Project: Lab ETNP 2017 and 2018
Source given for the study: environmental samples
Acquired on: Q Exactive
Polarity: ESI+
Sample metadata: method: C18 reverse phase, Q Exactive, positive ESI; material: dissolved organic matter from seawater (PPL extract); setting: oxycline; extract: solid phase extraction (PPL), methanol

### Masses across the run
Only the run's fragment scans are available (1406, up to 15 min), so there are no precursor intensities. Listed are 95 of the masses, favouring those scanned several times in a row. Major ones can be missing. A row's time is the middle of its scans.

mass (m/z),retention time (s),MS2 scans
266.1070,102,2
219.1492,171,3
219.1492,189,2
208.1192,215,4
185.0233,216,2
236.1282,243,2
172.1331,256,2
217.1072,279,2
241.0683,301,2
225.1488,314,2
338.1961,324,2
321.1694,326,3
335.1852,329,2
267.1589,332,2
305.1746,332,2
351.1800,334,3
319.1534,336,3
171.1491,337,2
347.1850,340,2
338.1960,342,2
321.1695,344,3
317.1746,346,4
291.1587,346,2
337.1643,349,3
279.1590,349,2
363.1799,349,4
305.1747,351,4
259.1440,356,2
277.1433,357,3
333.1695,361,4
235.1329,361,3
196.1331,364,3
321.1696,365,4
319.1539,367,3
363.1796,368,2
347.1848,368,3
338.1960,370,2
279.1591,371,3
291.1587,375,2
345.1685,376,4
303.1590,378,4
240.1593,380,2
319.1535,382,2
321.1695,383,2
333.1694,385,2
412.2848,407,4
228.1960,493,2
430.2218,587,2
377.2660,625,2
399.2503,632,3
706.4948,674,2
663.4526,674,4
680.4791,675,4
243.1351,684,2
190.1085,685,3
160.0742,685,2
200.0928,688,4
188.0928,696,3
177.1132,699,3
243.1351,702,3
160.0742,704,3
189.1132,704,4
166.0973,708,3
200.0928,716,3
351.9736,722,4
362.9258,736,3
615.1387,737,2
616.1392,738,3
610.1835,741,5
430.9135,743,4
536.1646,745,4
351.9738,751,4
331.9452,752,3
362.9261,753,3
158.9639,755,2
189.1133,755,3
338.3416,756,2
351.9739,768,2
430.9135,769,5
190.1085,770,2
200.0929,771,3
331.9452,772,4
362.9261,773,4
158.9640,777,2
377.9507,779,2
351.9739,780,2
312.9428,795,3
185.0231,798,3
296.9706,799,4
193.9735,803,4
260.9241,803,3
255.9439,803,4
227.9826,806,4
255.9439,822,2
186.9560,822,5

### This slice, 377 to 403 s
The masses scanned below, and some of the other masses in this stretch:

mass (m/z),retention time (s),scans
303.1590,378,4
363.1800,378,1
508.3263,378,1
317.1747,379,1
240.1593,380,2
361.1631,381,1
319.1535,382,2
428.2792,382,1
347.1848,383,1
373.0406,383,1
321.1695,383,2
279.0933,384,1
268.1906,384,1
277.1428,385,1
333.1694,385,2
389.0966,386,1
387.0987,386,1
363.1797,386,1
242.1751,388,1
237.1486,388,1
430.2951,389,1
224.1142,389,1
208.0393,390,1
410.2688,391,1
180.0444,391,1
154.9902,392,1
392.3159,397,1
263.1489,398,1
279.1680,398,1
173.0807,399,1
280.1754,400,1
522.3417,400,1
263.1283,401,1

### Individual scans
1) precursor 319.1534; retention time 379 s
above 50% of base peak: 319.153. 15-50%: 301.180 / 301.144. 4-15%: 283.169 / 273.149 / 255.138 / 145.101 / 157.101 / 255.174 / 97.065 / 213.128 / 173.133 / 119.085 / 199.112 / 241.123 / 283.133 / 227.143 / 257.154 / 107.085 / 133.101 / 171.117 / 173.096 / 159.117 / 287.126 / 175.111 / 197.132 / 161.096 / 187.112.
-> Ion formula C18H23O5+; adduct and structure open.
Assigned peaks:
319.153: precursor
301.144: C18H21O4+ (loss of H2O)
283.133: C18H19O3+ (loss of 2 H2O)
273.149: C17H21O3+ (loss of CH2O2)
257.154: C17H21O2+ (loss of CH2O3)
255.138: C17H19O2+ (loss of CH2O2 + H2O)
241.123: C16H17O2+ (loss of C2H6O3)
227.143: C16H19O+ (loss of C2H4O4)
213.128: C15H17O+
199.112: C14H15O+
197.132: C15H17+
187.112: C13H15O+
175.111: C12H15O+
173.133: C13H17+
173.096: C12H13O+
171.117: C13H15+
161.096: C11H13O+
159.117: C12H15+
157.101: C12H13+
145.101: C11H13+
133.101: C10H13+
119.085: C9H11+
107.085: C8H11+
97.065: C6H9O+

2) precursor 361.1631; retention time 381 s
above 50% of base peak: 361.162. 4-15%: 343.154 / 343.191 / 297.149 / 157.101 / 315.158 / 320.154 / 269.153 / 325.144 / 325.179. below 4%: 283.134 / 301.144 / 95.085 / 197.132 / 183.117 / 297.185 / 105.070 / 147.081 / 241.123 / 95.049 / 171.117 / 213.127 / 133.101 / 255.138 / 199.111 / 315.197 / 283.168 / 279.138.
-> Neutral losses: H2O to 343.154, CH2O2 to 315.158, CH2O2 + H2O to 297.149, C6H10O5 to 199.111. Fragments with one fitting formula: 171.117 C13H15+, 157.101 C12H13+, 133.101 C10H13+, 105.070 C8H9+, 95.085 C7H11+. No formula scored well. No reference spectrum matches.

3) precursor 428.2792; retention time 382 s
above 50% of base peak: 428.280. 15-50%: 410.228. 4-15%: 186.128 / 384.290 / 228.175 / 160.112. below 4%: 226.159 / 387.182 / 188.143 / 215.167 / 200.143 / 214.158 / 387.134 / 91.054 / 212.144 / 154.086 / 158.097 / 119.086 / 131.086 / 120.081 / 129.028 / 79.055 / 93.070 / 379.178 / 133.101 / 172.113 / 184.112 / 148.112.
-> Neutral losses: CO2 to 384.290. Fragments with one fitting formula: 160.112 C11H14N+. No formula scored well. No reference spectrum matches.

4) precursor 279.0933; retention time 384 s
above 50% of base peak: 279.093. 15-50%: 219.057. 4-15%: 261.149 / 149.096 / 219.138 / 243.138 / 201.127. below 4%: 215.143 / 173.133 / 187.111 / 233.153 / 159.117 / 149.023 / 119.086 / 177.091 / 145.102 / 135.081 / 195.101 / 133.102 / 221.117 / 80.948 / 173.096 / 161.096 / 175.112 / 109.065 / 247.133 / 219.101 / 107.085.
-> Best ion formula, uncertain: C18H16OP+. A better scan would help confirm this.

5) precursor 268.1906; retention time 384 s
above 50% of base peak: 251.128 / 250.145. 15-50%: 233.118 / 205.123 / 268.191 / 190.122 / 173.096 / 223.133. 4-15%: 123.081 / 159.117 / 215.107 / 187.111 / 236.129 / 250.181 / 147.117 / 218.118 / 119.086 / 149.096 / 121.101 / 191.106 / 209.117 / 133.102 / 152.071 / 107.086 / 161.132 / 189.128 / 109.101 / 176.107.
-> C15H26NO3+; most likely C15H25NO3 as [M+H]+. No structure assigned.

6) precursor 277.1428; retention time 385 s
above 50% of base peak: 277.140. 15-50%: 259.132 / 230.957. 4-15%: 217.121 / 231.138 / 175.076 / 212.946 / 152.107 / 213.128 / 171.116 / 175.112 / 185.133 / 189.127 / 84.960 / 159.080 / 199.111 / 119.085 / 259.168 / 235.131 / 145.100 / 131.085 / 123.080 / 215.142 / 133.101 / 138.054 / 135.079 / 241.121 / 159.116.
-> Neutral losses: H2O to 259.132, CH2O2 to 231.138, C2H4O2 to 217.121, CH2O2 + H2O to 213.128. Fragments with one fitting formula: 171.116 C13H15+, 152.107 C9H14NO+, 133.101 C10H13+, 131.085 C10H11+, 119.085 C9H11+. No formula scored well. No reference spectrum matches.

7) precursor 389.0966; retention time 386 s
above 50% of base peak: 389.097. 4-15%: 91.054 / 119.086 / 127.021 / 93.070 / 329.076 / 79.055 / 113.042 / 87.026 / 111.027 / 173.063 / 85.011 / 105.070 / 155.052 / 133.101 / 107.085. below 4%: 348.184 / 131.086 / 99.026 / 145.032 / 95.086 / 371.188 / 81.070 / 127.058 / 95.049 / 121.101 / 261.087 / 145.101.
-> Best ion formula, uncertain: C21H22ClO3S+.
Assigned peaks:
389.097: precursor
329.076: C19H18ClOS+ (loss of C2H4O2)
173.063: C8H13O2S+
155.052: C8H11OS+
145.101: C11H13+
145.032: C6H9O2S+
133.101: C10H13+
131.086: C10H11+
127.058: C7H11S+
127.021: C6H7OS+
121.101: C9H13+
119.086: C9H11+
113.042: C6H9S+
111.027: C6H7S+
107.085: C8H11+
105.070: C8H9+
99.026: C5H7S+
95.086: C7H11+
95.049: C6H7O+
93.070: C7H9+
91.054: C7H7+
87.026: C4H7S+
85.011: C4H5S+
81.070: C6H9+
79.055: C6H7+

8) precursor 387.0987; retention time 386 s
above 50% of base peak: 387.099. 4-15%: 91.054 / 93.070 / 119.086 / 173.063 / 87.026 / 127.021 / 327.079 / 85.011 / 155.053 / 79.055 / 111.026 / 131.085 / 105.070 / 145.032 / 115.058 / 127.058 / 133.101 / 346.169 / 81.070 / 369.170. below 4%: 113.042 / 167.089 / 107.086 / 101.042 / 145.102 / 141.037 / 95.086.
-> Neutral losses: C2H4O2 to 327.079. Fragments with one fitting formula: 145.102 C11H13+, 133.101 C10H13+, 131.085 C10H11+, 119.086 C9H11+, 107.086 C8H11+, 105.070 C8H9+, 95.086 C7H11+, 93.070 C7H9+, 91.054 C7H7+, 81.070 C6H9+, 79.055 C6H7+. Possible markers: 91.054 (benzyl or tropylium). No formula scored well. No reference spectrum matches.

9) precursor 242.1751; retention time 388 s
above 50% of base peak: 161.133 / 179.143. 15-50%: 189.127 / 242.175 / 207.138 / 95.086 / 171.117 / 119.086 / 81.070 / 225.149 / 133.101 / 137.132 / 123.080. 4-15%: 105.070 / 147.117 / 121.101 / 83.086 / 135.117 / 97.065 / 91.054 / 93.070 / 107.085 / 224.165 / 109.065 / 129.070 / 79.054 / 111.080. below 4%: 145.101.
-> Ion formula C13H24NO3+; adduct and structure open.
Assigned peaks:
242.175: precursor
225.149: C13H21O3+ (loss of NH3)
224.165: C13H22NO2+ (loss of H2O)
207.138: C13H19O2+ (loss of H2O + NH3)
189.127: C13H17O+ (loss of 2 H2O + NH3)
179.143: C12H19O+ (loss of CH5NO2)
171.117: C13H15+
161.133: C12H17+
147.117: C11H15+
137.132: C10H17+
135.117: C10H15+
133.101: C10H13+
129.070: C10H9+
123.080: C8H11O+
121.101: C9H13+
119.086: C9H11+
111.080: C7H11O+
109.065: C7H9O+
107.085: C8H11+
105.070: C8H9+
97.065: C6H9O+
95.086: C7H11+
93.070: C7H9+
91.054: C7H7+
83.086: C6H11+
81.070: C6H9+
79.054: C6H7+

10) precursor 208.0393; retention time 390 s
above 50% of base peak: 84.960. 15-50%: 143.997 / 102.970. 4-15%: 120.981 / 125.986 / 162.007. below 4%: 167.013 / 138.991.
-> Probably not a sample metabolite as such: calcium adduct ion, CaC7H10N3O2+.

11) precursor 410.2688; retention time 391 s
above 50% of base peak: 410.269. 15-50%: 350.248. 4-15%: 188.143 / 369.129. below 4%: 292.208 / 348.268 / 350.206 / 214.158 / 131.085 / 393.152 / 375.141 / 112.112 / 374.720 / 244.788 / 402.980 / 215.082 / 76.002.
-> Ion formula C26H36NO3+; adduct and structure open.
Assigned peaks:
410.269: precursor
350.248: C24H32NO+ (loss of C2H4O2)
348.268: C25H34N+ (loss of CH2O3)
214.158: C15H20N+
188.143: C13H18N+
131.085: C10H11+

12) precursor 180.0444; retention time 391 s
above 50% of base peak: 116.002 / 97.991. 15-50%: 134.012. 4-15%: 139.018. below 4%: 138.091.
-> Probably not a sample metabolite as such: calcium adduct ion, CaC6H10N3O+.

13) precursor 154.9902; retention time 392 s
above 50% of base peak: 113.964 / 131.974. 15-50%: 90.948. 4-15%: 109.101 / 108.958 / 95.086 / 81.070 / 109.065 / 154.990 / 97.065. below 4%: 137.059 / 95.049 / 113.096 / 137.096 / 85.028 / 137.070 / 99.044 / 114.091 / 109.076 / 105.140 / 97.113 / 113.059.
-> Probably not a sample metabolite as such: iron adduct ion, FeC4H7N2O+.

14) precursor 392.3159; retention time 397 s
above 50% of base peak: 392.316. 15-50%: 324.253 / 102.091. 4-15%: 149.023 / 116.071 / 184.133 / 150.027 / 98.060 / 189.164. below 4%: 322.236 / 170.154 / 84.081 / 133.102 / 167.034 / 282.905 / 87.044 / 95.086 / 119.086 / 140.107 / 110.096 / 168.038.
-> Ion formula C24H42NO3+; adduct and structure open.
Assigned peaks:
392.316: precursor
324.253: C19H34NO3+ (loss of C5H8)
189.164: C14H21+
184.133: C10H18NO2+
170.154: C10H20NO+
149.023: C8H5O3+
140.107: C8H14NO+
133.102: C10H13+
119.086: C9H11+
116.071: C5H10NO2+
110.096: C7H12N+
102.091: C5H12NO+
98.060: C5H8NO+
95.086: C7H11+
87.044: C4H7O2+
84.081: C5H10N+

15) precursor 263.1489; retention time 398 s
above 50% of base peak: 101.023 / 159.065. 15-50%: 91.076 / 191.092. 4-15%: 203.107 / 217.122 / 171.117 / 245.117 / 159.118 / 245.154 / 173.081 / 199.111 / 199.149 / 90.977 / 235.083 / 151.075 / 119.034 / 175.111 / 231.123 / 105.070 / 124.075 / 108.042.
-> C12H23O6+; most likely C12H22O6 as [M+H]+. No structure assigned.
Structure candidates for C12H22O6 [M+H]+, most likely first:
bis(2-methoxypropyl) butanedioate, COC(C)COC(=O)CCC(=O)OCC(C)OC 0.09
bis(3-methoxypropyl) butanedioate, COCCCOC(=O)CCC(=O)OCCCOC (in silico) 0.06
bis(1-methoxypropan-2-yl) butanedioate, COCC(C)OC(=O)CCC(=O)OC(C)COC (in silico) 0.03
other 0.82
Assigned peaks:
231.123: C11H19O5+ (loss of CH4O)
191.092: C8H15O5+ (loss of C4H8O)
173.081: C8H13O4+ (loss of C4H10O2)
159.065: C7H11O4+
151.075: C9H11O2+
119.034: C4H7O4+
105.070: C8H9+
101.023: C4H5O3+
91.076: C4H11O2+

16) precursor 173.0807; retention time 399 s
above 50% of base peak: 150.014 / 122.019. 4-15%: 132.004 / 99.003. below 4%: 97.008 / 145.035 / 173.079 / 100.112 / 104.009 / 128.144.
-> Ion formula C8H13O4+; adduct and structure open. This ion alone may not settle the call. Much of the strong signal is not assigned to this ion.

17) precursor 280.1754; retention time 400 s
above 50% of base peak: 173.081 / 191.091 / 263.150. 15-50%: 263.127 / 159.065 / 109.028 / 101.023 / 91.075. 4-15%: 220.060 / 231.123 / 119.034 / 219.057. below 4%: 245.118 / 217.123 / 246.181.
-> Comes out with scan 15, and together they fit one molecule, C12H22O6, as [M+H]+ there and [M+NH4]+ here. The ion is then C12H26NO6+.
Structure candidates for C12H22O6 [M+NH4]+, most likely first:
bis(2-methoxypropyl) butanedioate, COC(C)COC(=O)CCC(=O)OCC(C)OC 0.15
bis(3-methoxypropyl) butanedioate, COCCCOC(=O)CCC(=O)OCCCOC (in silico) 0.13
bis(2-methoxypropyl) 2-methylpropanedioate, COC(C)COC(=O)C(C)C(=O)OCC(C)OC 0.03
bis(1-methoxypropan-2-yl) butanedioate, COCC(C)OC(=O)CCC(=O)OC(C)COC (in silico) 0.03
other 0.66
Assigned peaks:
263.150: C12H23O6+ (loss of NH3)
231.123: C11H19O5+
191.091: C8H15O5+ (loss of C4H11NO)
119.034: C4H7O4+
109.028: C6H5O2+
101.023: C4H5O3+
91.075: C4H11O2+

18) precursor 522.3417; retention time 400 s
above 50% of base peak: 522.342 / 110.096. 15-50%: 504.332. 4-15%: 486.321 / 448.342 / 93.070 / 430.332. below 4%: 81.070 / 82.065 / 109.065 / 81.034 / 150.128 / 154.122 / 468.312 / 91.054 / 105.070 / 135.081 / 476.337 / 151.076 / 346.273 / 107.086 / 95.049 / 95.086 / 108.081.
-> C29H48NO7+; most likely C29H47NO7 as [M+H]+. No structure assigned.
Assigned peaks:
522.342: precursor
504.332: C29H46NO6+ (loss of H2O)
486.321: C29H44NO5+ (loss of 2 H2O)
448.342: C27H46NO4+ (loss of C2H2O3)
430.332: C27H44NO3+ (loss of C2H4O4)
110.096: C7H12N+
93.070: C7H9+

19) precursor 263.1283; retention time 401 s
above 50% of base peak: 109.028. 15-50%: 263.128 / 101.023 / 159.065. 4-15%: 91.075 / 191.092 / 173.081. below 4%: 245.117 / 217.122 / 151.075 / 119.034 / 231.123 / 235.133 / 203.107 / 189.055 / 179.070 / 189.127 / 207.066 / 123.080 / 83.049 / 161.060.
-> Ion formula C15H19O4+; adduct and structure open.
Assigned peaks:
263.128: precursor
173.081: C8H13O4+ (loss of C7H6)
159.065: C7H11O4+
109.028: C6H5O2+
101.023: C4H5O3+
91.075: C4H11O2+

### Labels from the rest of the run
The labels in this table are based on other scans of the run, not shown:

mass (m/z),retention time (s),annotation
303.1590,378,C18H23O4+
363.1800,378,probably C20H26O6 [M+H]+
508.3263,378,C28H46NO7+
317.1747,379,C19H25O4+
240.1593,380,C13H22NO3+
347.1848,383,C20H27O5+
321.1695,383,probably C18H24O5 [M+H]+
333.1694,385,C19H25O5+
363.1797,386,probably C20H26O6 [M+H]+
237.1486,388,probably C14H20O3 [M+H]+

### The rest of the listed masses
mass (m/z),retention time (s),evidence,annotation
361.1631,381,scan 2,unlabelled
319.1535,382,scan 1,C18H23O5+
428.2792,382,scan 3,unlabelled
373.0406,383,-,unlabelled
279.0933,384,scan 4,tentatively C18H16OP+
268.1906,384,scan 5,probably C15H25NO3 [M+H]+
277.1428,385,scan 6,unlabelled
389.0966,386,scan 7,tentatively C21H22ClO3S+
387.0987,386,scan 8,unlabelled
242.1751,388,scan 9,C13H24NO3+
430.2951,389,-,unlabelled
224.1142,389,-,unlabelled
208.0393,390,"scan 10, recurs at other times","probably a calcium adduct ion (perhaps background, or a peak's tail)"
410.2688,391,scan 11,C26H36NO3+
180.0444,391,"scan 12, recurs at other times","probably a calcium adduct ion (perhaps background, or a peak's tail)"
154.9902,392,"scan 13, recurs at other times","probably an iron adduct ion (perhaps background, or a peak's tail)"
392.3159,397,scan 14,C24H42NO3+
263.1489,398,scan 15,probably C12H22O6 [M+H]+
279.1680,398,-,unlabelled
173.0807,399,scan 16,probably C8H13O4+ (the spectrum may be mixed)
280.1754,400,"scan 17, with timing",probably [M+NH4]+ of the molecule that gives 263.1489 (C12H22O6)
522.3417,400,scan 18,probably C29H47NO7 [M+H]+
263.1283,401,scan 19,C15H19O4+

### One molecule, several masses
- At 398 s, 2 masses probably come from one molecule, C12H22O6: 263.1489 [M+H]+ and 280.1754 [M+NH4]+.